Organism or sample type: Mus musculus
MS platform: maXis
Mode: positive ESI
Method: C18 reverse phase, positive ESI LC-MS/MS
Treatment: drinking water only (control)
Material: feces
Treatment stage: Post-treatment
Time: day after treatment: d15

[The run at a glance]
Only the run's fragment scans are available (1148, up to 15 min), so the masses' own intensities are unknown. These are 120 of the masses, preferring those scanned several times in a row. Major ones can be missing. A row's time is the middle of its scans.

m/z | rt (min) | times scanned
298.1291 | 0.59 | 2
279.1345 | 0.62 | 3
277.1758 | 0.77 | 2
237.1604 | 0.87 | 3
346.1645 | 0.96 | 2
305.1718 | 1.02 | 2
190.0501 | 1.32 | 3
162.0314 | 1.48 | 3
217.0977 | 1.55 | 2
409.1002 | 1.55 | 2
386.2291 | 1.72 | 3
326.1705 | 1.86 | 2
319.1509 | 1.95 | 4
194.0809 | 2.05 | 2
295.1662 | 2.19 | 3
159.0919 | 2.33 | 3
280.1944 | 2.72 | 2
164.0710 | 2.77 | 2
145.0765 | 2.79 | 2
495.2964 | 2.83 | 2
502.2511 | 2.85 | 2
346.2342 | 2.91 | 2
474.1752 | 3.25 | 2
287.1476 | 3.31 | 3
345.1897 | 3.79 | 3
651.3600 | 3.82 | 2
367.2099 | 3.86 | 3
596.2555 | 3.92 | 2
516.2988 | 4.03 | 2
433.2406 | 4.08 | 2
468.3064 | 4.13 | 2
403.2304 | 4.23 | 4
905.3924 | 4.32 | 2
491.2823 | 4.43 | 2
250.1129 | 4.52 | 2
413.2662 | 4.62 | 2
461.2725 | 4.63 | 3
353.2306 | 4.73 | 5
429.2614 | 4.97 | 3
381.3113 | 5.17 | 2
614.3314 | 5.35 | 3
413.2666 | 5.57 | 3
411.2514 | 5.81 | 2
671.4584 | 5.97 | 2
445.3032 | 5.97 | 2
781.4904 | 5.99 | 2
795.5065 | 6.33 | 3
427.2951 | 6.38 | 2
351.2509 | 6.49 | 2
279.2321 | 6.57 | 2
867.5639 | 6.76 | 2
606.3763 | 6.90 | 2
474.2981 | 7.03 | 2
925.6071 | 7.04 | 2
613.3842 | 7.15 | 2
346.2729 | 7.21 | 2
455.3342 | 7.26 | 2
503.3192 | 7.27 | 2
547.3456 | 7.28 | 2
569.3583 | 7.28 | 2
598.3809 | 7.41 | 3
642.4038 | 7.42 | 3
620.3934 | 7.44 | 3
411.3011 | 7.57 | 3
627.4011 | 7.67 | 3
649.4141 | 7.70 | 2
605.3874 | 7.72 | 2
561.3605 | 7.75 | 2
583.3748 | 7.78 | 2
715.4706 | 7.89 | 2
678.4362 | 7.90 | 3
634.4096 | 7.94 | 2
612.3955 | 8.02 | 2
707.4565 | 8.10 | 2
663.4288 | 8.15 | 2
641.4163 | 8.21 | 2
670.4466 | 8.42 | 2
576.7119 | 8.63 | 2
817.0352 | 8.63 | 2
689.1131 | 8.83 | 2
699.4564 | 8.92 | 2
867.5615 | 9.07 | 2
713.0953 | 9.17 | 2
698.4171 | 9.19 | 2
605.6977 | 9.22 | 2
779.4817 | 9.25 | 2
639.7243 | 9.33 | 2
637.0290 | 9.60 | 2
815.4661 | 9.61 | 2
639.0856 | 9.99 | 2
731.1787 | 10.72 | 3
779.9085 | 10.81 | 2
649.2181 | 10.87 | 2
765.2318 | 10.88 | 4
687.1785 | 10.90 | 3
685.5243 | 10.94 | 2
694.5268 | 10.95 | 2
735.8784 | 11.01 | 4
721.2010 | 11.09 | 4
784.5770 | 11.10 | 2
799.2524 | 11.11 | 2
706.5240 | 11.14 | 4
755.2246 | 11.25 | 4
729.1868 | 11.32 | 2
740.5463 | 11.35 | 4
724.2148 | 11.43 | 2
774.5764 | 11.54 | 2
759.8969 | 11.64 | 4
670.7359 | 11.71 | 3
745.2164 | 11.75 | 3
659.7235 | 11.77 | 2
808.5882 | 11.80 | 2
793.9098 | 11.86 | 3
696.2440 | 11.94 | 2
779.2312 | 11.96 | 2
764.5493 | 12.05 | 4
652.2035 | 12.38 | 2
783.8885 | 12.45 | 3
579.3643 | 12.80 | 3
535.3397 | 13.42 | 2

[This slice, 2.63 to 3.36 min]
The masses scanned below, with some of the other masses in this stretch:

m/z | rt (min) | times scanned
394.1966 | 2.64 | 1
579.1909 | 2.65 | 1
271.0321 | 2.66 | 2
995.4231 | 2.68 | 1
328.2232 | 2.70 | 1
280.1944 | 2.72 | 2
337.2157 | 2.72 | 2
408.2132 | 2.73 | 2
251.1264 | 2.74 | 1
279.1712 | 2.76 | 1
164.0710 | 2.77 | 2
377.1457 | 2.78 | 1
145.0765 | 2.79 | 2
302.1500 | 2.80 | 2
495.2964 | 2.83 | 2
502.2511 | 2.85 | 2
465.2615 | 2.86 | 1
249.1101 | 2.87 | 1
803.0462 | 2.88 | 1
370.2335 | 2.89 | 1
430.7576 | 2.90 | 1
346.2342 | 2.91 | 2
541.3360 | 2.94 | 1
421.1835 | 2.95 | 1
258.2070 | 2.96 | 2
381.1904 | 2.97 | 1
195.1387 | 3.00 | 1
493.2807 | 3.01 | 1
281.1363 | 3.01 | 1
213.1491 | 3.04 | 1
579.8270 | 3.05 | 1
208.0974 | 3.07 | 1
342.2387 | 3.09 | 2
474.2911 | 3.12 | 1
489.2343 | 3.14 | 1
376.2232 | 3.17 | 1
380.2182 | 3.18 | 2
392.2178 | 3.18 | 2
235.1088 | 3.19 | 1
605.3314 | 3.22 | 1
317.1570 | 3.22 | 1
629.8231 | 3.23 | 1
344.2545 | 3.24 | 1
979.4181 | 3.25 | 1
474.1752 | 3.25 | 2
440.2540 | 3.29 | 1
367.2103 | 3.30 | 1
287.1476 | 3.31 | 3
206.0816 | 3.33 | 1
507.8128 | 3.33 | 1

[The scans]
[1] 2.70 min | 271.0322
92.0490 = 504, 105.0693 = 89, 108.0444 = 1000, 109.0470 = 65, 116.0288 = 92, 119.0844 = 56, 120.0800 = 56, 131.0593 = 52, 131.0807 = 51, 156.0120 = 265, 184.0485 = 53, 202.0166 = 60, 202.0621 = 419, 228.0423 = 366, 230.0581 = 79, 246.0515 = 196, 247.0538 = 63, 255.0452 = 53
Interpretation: Likely sulfamethizole, Cc1nnc(NS(=O)(=O)c2ccc(N)cc2)s1 (C9H10N4O2S2, [M+H]+). Class: Benzene and substituted derivatives.
Annotated peaks: 92.0490 = C6H6N+ (piece *c1ccc(N)cc1) | 108.0444 = C6H6NO+ (C3H5N3OS2 lost) | 120.0800 = C8H10N+ (CHN3O2S2 lost) | 131.0593 = C8H7N2+ (CH4N2O2S2 lost) | 156.0120 = C6H6NO2S+ (piece *S(=O)(=O)c1ccc(N)cc1)
Candidates for C9H10N4O2S2 [M+H]+, with the chance of each: sulfamethizole, Cc1nnc(NS(=O)(=O)c2ccc(N)cc2)s1: 0.89 | none of these: 0.11

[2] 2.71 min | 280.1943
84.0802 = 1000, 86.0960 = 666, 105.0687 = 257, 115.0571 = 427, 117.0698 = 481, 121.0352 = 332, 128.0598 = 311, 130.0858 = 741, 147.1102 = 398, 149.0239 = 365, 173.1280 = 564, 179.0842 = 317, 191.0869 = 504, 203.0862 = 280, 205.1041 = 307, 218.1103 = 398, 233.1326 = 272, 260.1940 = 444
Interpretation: Low-mass fragments fit 86.0960 C5H12N+.

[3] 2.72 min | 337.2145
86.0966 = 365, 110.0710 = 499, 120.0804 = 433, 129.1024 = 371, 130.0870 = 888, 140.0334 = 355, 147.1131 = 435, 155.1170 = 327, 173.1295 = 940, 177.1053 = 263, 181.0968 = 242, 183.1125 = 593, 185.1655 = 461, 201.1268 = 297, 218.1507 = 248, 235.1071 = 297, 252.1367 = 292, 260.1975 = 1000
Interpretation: Low-mass fragments fit 130.0870 C6H12NO2+, 120.0804 C8H10N+, 86.0966 C5H12N+.

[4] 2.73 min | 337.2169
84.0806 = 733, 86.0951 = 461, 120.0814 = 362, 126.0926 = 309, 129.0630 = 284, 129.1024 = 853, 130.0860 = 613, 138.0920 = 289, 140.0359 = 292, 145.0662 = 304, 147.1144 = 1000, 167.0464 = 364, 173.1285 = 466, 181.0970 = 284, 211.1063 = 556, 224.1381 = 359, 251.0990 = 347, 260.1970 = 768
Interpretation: Low-mass fragments fit 126.0926 C7H12NO+, 120.0814 C8H10N+, 86.0951 C5H12N+, 84.0806 C5H10N+.

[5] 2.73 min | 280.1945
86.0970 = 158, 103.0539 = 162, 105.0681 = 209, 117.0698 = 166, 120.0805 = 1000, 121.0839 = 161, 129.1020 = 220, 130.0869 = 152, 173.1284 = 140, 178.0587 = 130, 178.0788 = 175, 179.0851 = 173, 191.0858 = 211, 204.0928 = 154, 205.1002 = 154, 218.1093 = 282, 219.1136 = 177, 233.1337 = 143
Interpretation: Low-mass fragments fit 86.0970 C5H12N+.

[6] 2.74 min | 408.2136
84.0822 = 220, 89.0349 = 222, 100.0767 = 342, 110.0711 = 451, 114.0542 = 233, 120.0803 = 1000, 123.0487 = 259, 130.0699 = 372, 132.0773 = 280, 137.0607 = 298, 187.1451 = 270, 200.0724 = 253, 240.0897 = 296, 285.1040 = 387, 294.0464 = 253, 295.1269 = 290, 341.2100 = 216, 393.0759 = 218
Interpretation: Likely formula C20H29N3O6 ([M+H]+, ion C20H30N3O6+). A better scan would help confirm this.
Annotated peaks: 89.0349 = C2H5N2O2+ | 100.0767 = C5H10NO+ | 110.0711 = C5H8N3+ | 114.0542 = C5H8NO2+ | 120.0803 = C8H10N+ | 132.0773 = C4H10N3O2+ | 137.0607 = C8H9O2+ | 187.1451 = C9H19N2O2+ | 295.1269 = C14H19N2O5+ (C6H11NO lost)
Candidates for C20H29N3O6 [M+H]+, with the chance of each: Phe-Ile-Glu, CCC(C)C(NC(=O)C(N)Cc1ccccc1)C(=O)NC(CCC(=O)O)C(=O)O: 0.15 | Phe-Glu-Ile, CCC(C)C(NC(=O)C(CCC(=O)O)NC(=O)C(N)Cc1ccccc1)C(=O)O: 0.07 | Phe-Leu-Glu, CC(C)CC(NC(=O)C(N)Cc1ccccc1)C(=O)NC(CCC(=O)O)C(=O)O: 0.07 | Ile-Phe-Glu, CCC(C)C(N)C(=O)NC(Cc1ccccc1)C(=O)NC(CCC(=O)O)C(=O)O: 0.03 | none of these: 0.68

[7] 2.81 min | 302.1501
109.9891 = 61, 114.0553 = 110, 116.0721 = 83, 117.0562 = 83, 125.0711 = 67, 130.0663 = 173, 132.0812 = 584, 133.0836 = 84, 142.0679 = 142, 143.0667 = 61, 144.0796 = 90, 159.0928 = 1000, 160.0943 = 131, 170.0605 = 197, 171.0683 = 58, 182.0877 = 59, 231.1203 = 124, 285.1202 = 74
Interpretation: [M+H]+ of C16H19N3O3; probably trp-pro, NC(Cc1c[nH]c2ccccc12)C(=O)N1CCCC1C(=O)O or a near isomer. Class: Carboxylic acids and derivatives.
Annotated peaks: 114.0553 = C5H8NO2+ (C11H12N2O lost) | 125.0711 = C6H9N2O+ (C10H11NO2 lost) | 130.0663 = C9H8N+ (C7H12N2O3 lost) | 132.0812 = C9H10N+ (C7H10N2O3 lost) | 144.0796 = C10H10N+ (C6H10N2O3 lost) | 159.0928 = C10H11N2+ (C6H9NO3 lost) | 170.0605 = C11H8NO+ (C5H12N2O2 lost)

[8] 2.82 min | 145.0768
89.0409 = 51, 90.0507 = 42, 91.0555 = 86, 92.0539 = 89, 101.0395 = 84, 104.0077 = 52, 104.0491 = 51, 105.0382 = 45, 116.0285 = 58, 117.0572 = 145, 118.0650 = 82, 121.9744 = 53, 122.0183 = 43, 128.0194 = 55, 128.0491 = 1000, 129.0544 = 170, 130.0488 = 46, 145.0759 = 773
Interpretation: Likely formula C9H8N2 ([M+H]+, ion C9H9N2+). A better scan would help confirm this.
Annotated peaks: 91.0555 = C7H7+ (C2H2N2 lost) | 101.0395 = C8H5+ (CH4N2 lost) | 104.0491 = C7H6N+ (C2H3N lost) | 118.0650 = C8H8N+ (HCN lost) | 128.0491 = C9H6N+ (NH3 lost) | 145.0759 = C9H9N2+ precursor
Candidates for C9H8N2 [M+H]+, with the chance of each: 4-Aminoquinoline, Nc1ccnc2ccccc12: 0.23 | 8-Aminoquinoline, Nc1cccc2cccnc12: 0.13 | 2-aminoquinoline, Nc1ccc2ccccc2n1: 0.12 | 3-Aminoquinoline, Nc1cnc2ccccc2c1: 0.09 | 5-aminoisoquinoline, Nc1cccc2cnccc12: 0.05 | none of these: 0.38

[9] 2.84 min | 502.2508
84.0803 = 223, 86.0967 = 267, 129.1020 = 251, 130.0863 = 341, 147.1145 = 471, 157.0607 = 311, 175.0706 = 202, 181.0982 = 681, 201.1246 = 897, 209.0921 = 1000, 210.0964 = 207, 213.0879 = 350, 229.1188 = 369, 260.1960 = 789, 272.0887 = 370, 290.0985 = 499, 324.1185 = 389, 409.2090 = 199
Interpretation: Low-mass fragments fit 86.0967 C5H12N+, 84.0803 C5H10N+.

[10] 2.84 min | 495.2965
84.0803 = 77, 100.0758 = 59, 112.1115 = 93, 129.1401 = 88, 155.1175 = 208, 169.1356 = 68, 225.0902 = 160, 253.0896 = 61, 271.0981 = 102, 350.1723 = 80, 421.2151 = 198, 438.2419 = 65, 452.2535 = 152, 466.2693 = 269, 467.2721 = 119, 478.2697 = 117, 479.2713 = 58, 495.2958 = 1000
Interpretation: Likely formula C28H38N4O4 ([M+H]+, ion C28H39N4O4+).
Annotated peaks: 84.0803 = C5H10N+ | 100.0758 = C5H10NO+ | 112.1115 = C7H14N+ | 155.1175 = C8H15N2O+ | 225.0902 = C15H13O2+ | 350.1723 = C22H24NO3+ (C6H15N3O lost) | 421.2151 = C25H29N2O4+ (C3H10N2 lost) | 452.2535 = C26H34N3O4+ (C2H5N lost) | 466.2693 = C27H36N3O4+ (CH3N lost) | 478.2697 = C28H36N3O4+ (NH3 lost) | 495.2958 = C28H39N4O4+ precursor
Candidates for C28H38N4O4 [M+H]+, with the chance of each: O=C1CC2NCCCNCCCCN(CCCN1)C(=O)CCc1ccc(O)c(c1)Oc1ccc2cc1 (in silico): 0.14 | O=C1CC2NCCCNCCCCN(CCCN1)C(=O)C(Cc1ccc(O)cc1)c1cc2ccc1O (in silico): 0.03 | none of these: 0.83

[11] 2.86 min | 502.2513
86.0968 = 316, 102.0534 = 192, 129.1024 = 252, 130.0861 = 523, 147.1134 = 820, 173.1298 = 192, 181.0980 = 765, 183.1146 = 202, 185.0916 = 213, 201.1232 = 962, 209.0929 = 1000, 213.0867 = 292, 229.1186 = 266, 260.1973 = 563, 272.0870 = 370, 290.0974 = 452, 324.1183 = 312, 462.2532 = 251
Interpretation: Ion formula probably C21H36N5O9+. The call may need more than this one scan.
Annotated peaks: 86.0968 = C5H12N+ | 129.1024 = C6H13N2O+ | 130.0861 = C6H12NO2+ | 147.1134 = C6H15N2O2+ | 173.1298 = C8H17N2O2+ | 181.0980 = C9H13N2O2+ | 185.0916 = C8H13N2O3+ | 201.1232 = C9H17N2O3+ | 209.0929 = C10H13N2O3+ | 213.0867 = C9H13N2O4+ | 229.1186 = C10H17N2O4+ | 260.1973 = C12H26N3O3+ | 272.0870 = C10H14N3O6+ | 290.0974 = C10H16N3O7+ | 324.1183 = C14H18N3O6+ (C7H18N2O3 lost)

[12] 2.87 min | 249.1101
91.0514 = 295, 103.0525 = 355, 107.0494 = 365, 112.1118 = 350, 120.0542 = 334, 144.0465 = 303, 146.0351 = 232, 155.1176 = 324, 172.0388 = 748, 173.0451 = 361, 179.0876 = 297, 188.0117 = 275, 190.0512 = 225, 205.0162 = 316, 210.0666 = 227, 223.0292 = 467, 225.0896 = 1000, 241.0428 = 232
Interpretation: Precursor loses C6H10O4 to 103.0525. Low-mass fragments fit 112.1118 C7H14N+.

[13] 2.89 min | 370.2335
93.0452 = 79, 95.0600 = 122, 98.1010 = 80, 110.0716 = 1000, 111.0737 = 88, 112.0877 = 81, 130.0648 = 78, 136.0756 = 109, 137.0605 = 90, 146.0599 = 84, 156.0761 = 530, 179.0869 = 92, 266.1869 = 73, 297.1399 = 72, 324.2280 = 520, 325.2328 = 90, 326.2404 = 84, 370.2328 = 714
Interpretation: The ion is C18H32N3O5+. A better scan would help confirm this.
Annotated peaks: 93.0452 = C5H5N2+ | 95.0600 = C5H7N2+ | 110.0716 = C5H8N3+ | 112.0877 = C5H10N3+ | 130.0648 = C9H8N+ | 136.0756 = C8H10NO+ | 137.0605 = C8H9O2+ | 146.0599 = C9H8NO+ | 156.0761 = C6H10N3O2+ | 179.0869 = C14H11+ | 266.1869 = C14H24N3O2+ (C4H8O3 lost) | 324.2280 = C17H30N3O3+ (CH2O2 lost) | 370.2328 = C18H32N3O5+ precursor

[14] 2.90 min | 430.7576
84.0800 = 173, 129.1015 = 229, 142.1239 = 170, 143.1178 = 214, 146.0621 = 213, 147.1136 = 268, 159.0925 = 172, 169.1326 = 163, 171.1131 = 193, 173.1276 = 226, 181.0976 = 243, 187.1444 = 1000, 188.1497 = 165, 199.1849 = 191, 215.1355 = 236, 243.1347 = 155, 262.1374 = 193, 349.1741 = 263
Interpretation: Low-mass fragments fit 142.1239 C8H16NO+, 84.0800 C5H10N+.

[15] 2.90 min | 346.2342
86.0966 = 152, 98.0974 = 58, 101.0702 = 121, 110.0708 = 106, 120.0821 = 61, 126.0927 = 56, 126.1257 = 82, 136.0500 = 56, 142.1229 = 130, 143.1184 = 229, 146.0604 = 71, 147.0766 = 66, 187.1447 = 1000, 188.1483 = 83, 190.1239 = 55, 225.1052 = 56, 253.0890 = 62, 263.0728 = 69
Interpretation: Ion formula probably C16H32N3O5+. A better scan would help confirm this.
Annotated peaks: 86.0966 = C5H12N+ | 98.0974 = C6H12N+ | 101.0702 = C4H9N2O+ | 110.0708 = C5H8N3+ | 120.0821 = C8H10N+ | 136.0500 = C6H6N3O+ | 142.1229 = C8H16NO+ | 143.1184 = C7H15N2O+ | 146.0604 = C9H8NO+ | 147.0766 = C5H11N2O3+ (C11H21NO2 lost) | 187.1447 = C9H19N2O2+ (C7H13NO3 lost) | 190.1239 = C12H16NO+
Candidates for C16H31N3O5 [M+H]+, with the chance of each: Thr-Leu-Ile, CCC(C)C(NC(=O)C(CC(C)C)NC(=O)C(N)C(C)O)C(=O)O: 0.13 | Thr-Leu-Leu, CC(C)CC(NC(=O)C(CC(C)C)NC(=O)C(N)C(C)O)C(=O)O: 0.08 | Thr-Ile-Ile, CCC(C)C(NC(=O)C(NC(=O)C(N)C(C)O)C(C)CC)C(=O)O: 0.07 | Thr-Ile-Leu, CCC(C)C(NC(=O)C(N)C(C)O)C(=O)NC(CC(C)C)C(=O)O: 0.06 | none of these: 0.66

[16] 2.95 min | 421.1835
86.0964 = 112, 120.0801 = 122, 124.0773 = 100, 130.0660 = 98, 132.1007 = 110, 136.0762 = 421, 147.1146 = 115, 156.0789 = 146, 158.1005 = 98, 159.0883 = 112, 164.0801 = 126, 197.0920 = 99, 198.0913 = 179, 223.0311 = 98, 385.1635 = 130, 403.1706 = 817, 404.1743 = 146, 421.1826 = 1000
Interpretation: Precursor loses H2O to 403.1706, 2 H2O to 385.1635. Low-mass fragments fit 130.0660 C9H8N+, 86.0964 C5H12N+. Candidate ion formulas, none certain: C17H29N2O10+, score 0.26.

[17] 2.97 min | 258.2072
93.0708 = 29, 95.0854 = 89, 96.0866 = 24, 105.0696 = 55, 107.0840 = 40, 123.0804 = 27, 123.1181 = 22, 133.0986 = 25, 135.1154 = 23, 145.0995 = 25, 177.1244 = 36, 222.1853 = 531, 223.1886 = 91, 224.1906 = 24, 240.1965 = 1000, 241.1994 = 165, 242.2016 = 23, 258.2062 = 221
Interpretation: Likely formula C14H27NO3 ([M+H]+, ion C14H28NO3+).
Annotated peaks: 95.0854 = C7H11+ (C7H17NO3 lost) | 105.0696 = C8H9+ | 222.1853 = C14H24NO+ (2 H2O lost) | 240.1965 = C14H26NO2+ (H2O lost) | 258.2062 = C14H28NO3+ precursor
Candidates for C14H27NO3 [M+H]+, with the chance of each: CC1NC(CCCCCCCC(=O)O)CCC1O: 0.12 | none of these: 0.88

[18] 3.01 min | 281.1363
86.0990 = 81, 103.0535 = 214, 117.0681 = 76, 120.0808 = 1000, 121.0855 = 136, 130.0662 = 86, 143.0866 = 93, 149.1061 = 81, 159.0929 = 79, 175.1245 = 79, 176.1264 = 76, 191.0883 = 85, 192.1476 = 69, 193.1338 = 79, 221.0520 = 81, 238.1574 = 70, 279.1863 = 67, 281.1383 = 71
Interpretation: Low-mass fragments fit 143.0866 C11H11+, 130.0662 C9H8N+, 120.0808 C8H10N+.

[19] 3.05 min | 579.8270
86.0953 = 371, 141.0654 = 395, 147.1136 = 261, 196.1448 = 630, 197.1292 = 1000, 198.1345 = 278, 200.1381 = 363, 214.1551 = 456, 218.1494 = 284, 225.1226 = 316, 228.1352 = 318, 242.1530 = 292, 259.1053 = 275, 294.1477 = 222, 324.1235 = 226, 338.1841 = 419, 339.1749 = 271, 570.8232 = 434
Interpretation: Low-mass fragments fit 86.0953 C5H12N+.

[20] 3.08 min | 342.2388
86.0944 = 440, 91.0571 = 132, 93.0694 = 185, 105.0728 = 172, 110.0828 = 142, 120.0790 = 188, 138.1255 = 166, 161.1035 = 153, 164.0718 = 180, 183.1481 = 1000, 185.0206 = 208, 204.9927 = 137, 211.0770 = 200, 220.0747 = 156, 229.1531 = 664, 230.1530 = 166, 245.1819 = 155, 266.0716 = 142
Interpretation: Ion formula probably C17H32N3O4+. Some main peaks are unassigned, so the spectrum may be mixed.

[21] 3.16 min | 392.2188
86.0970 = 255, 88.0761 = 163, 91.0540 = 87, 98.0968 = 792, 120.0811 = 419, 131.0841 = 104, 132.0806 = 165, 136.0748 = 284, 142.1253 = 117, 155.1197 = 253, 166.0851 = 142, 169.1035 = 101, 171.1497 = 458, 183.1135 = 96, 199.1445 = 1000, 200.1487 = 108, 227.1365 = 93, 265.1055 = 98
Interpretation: Ion formula probably C20H30N3O5+. A better scan would help confirm this.
Annotated peaks: 86.0970 = C5H12N+ | 88.0761 = C4H10NO+ | 91.0540 = C7H7+ | 98.0968 = C6H12N+ | 120.0811 = C8H10N+ | 132.0806 = C9H10N+ | 136.0748 = C8H10NO+ | 166.0851 = C9H12NO2+ | 171.1497 = C9H19N2O+ | 183.1135 = C9H15N2O2+ | 199.1445 = C10H19N2O2+ (C10H11NO3 lost)

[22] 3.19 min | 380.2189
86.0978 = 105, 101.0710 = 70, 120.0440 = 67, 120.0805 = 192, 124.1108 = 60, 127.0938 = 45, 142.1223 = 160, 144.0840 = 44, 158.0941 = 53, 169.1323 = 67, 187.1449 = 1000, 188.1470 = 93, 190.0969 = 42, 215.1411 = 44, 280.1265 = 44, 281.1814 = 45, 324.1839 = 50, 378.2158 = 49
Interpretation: Tentatively Thr-Ile-Phe, CCC(C)C(NC(=O)C(N)C(C)O)C(=O)NC(Cc1ccccc1)C(=O)O or a related isomer (C19H29N3O5, [M+H]+). A better scan would help confirm this.
Annotated peaks: 101.0710 = C4H9N2O+ | 120.0440 = C7H6NO+ | 120.0805 = C8H10N+ | 124.1108 = C8H14N+ | 142.1223 = C8H16NO+ | 169.1323 = C9H17N2O+ | 187.1449 = C9H19N2O2+ (C10H11NO3 lost) | 190.0969 = C10H12N3O+ (C9H18O4 lost)
Candidates for C19H29N3O5 [M+H]+, with the chance of each: Thr-Ile-Phe, CCC(C)C(NC(=O)C(N)C(C)O)C(=O)NC(Cc1ccccc1)C(=O)O: 0.07 | Ile-Thr-Phe, CCC(C)C(N)C(=O)NC(C(=O)NC(Cc1ccccc1)C(=O)O)C(C)O: 0.04 | Leu-Thr-Phe, CC(C)CC(N)C(=O)NC(C(=O)NC(Cc1ccccc1)C(=O)O)C(C)O: 0.04 | Thr-Leu-Phe, CC(C)CC(NC(=O)C(N)C(C)O)C(=O)NC(Cc1ccccc1)C(=O)O: 0.03 | none of these: 0.82

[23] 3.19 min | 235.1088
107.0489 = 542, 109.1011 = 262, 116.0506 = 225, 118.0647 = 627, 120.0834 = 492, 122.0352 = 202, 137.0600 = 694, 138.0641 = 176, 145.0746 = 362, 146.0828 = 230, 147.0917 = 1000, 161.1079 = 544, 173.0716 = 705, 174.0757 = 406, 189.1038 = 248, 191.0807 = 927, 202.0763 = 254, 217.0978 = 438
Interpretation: Likely formula C12H14N2O3 ([M+H]+, ion C12H15N2O3+). A better scan would help confirm this.
Annotated peaks: 107.0489 = C7H7O+ (C5H8N2O2 lost) | 109.1011 = C8H13+ (C4H2N2O3 lost) | 116.0506 = C8H6N+ (C4H9NO3 lost) | 118.0647 = C8H8N+ (C4H7NO3 lost) | 137.0600 = C8H9O2+ (C4H6N2O lost) | 147.0917 = C9H11N2+ (C3H4O3 lost) | 161.1079 = C10H13N2+ (C2H2O3 lost) | 173.0716 = C10H9N2O+ (C2H6O2 lost) | 189.1038 = C11H13N2O+ (CH2O2 lost) | 191.0807 = C10H11N2O2+ (C2H4O lost) | 217.0978 = C12H13N2O2+ (H2O lost)
Candidates for C12H14N2O3 [M+H]+, with the chance of each: 4-(2-hydroxyethyl)-6,7-dimethyl-1H-quinoxaline-2,3-dione, Cc1cc2[nH]c(=O)c(=O)n(CCO)c2cc1C: 0.41 | 6-methyl-4-morpholin-4-yl-1H-furo[3,4-c]pyridin-3-one, Cc1cc2c(c(N3CCOCC3)n1)C(=O)OC2: 0.04 | none of these: 0.55

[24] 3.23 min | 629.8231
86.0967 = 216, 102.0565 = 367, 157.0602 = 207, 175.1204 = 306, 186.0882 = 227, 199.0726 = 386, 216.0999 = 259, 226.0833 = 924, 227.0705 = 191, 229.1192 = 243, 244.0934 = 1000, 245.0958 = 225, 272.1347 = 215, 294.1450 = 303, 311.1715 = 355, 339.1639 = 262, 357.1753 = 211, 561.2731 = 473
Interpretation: Low-mass fragments fit 86.0967 C5H12N+.

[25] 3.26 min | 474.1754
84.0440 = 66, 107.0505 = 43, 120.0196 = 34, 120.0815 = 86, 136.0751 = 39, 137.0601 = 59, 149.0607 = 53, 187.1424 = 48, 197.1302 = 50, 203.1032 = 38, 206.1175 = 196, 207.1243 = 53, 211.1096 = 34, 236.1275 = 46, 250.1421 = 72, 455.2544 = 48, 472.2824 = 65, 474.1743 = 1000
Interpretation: Low-mass fragments fit 120.0815 C8H10N+, 84.0440 C4H6NO+.

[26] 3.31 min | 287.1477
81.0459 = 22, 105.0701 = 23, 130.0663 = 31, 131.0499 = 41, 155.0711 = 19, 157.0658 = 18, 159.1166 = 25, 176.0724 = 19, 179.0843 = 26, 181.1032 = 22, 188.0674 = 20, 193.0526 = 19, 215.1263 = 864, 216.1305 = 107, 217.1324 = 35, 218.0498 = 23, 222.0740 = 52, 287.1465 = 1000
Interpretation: Likely formula C12H24O6 ([M+Na]+, ion C12H24NaO6+). Class: Carboxylic acids and derivatives. A better scan would help confirm this.
Annotated peaks: 131.0499 = C9H7O+ | 287.1465 = C12H24NaO6+ precursor
Candidates for C12H24O6 [M+Na]+, with the chance of each: 3-[2-[2-(2-propoxyethoxy)ethoxy]ethoxy]propanoic acid, CCCOCCOCCOCCOCCC(=O)O: 0.21 | CC(O)COC(C)COC(C)COC(C)C(=O)O (in silico): 0.04 | none of these: 0.75

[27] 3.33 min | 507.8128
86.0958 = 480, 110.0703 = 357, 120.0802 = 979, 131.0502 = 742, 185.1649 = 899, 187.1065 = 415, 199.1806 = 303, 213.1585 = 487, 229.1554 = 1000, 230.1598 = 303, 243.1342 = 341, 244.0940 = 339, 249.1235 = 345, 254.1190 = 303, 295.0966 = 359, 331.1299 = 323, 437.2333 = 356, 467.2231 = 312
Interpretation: Low-mass fragments fit 86.0958 C5H12N+.

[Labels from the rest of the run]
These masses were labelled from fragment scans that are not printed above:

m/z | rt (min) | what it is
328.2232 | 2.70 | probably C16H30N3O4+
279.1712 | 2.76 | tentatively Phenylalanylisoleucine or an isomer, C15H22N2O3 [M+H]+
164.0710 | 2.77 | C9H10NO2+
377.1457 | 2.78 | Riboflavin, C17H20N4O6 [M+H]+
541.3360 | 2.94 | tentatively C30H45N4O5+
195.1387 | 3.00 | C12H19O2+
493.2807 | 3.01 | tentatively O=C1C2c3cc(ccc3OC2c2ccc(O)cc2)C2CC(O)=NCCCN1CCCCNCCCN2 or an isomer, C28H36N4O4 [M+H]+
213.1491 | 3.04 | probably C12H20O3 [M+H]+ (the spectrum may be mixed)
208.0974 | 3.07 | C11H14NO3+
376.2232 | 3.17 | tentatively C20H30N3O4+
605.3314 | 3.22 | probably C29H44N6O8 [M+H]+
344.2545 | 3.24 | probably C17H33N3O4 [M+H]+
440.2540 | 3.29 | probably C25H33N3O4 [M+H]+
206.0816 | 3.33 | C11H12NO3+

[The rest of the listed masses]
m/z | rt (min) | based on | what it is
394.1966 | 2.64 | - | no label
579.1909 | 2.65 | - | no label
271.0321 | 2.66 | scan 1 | likely sulfamethizole, C9H10N4O2S2 [M+H]+, often an added standard
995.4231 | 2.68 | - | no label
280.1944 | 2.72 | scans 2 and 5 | no label
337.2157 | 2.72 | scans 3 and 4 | no label
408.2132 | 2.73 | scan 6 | probably C20H29N3O6 [M+H]+
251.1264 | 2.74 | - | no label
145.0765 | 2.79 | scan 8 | probably C9H8N2 [M+H]+
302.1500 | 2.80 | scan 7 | likely trp-pro or an isomer, C16H19N3O3 [M+H]+
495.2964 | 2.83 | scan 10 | probably C28H38N4O4 [M+H]+
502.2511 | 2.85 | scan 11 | tentatively C21H36N5O9+
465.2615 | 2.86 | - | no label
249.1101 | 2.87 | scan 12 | no label
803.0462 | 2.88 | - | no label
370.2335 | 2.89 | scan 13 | probably C18H32N3O5+
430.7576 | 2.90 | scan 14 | no label
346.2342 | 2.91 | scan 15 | tentatively C16H32N3O5+
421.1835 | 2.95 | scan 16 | no label
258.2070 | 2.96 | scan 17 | probably C14H27NO3 [M+H]+
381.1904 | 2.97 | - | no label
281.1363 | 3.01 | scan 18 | no label
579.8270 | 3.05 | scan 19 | no label
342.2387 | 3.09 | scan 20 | tentatively C17H32N3O4+ (the spectrum may be mixed)
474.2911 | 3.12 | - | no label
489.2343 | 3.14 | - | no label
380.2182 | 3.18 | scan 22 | tentatively Thr-Ile-Phe or an isomer, C19H29N3O5 [M+H]+
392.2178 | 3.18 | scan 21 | tentatively C20H30N3O5+
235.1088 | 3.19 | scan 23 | probably C12H14N2O3 [M+H]+
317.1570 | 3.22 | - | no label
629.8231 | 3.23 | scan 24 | no label
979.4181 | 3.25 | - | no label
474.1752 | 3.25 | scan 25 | no label
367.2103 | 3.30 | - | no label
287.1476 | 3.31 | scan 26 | probably C12H24O6 [M+Na]+
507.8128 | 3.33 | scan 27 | no label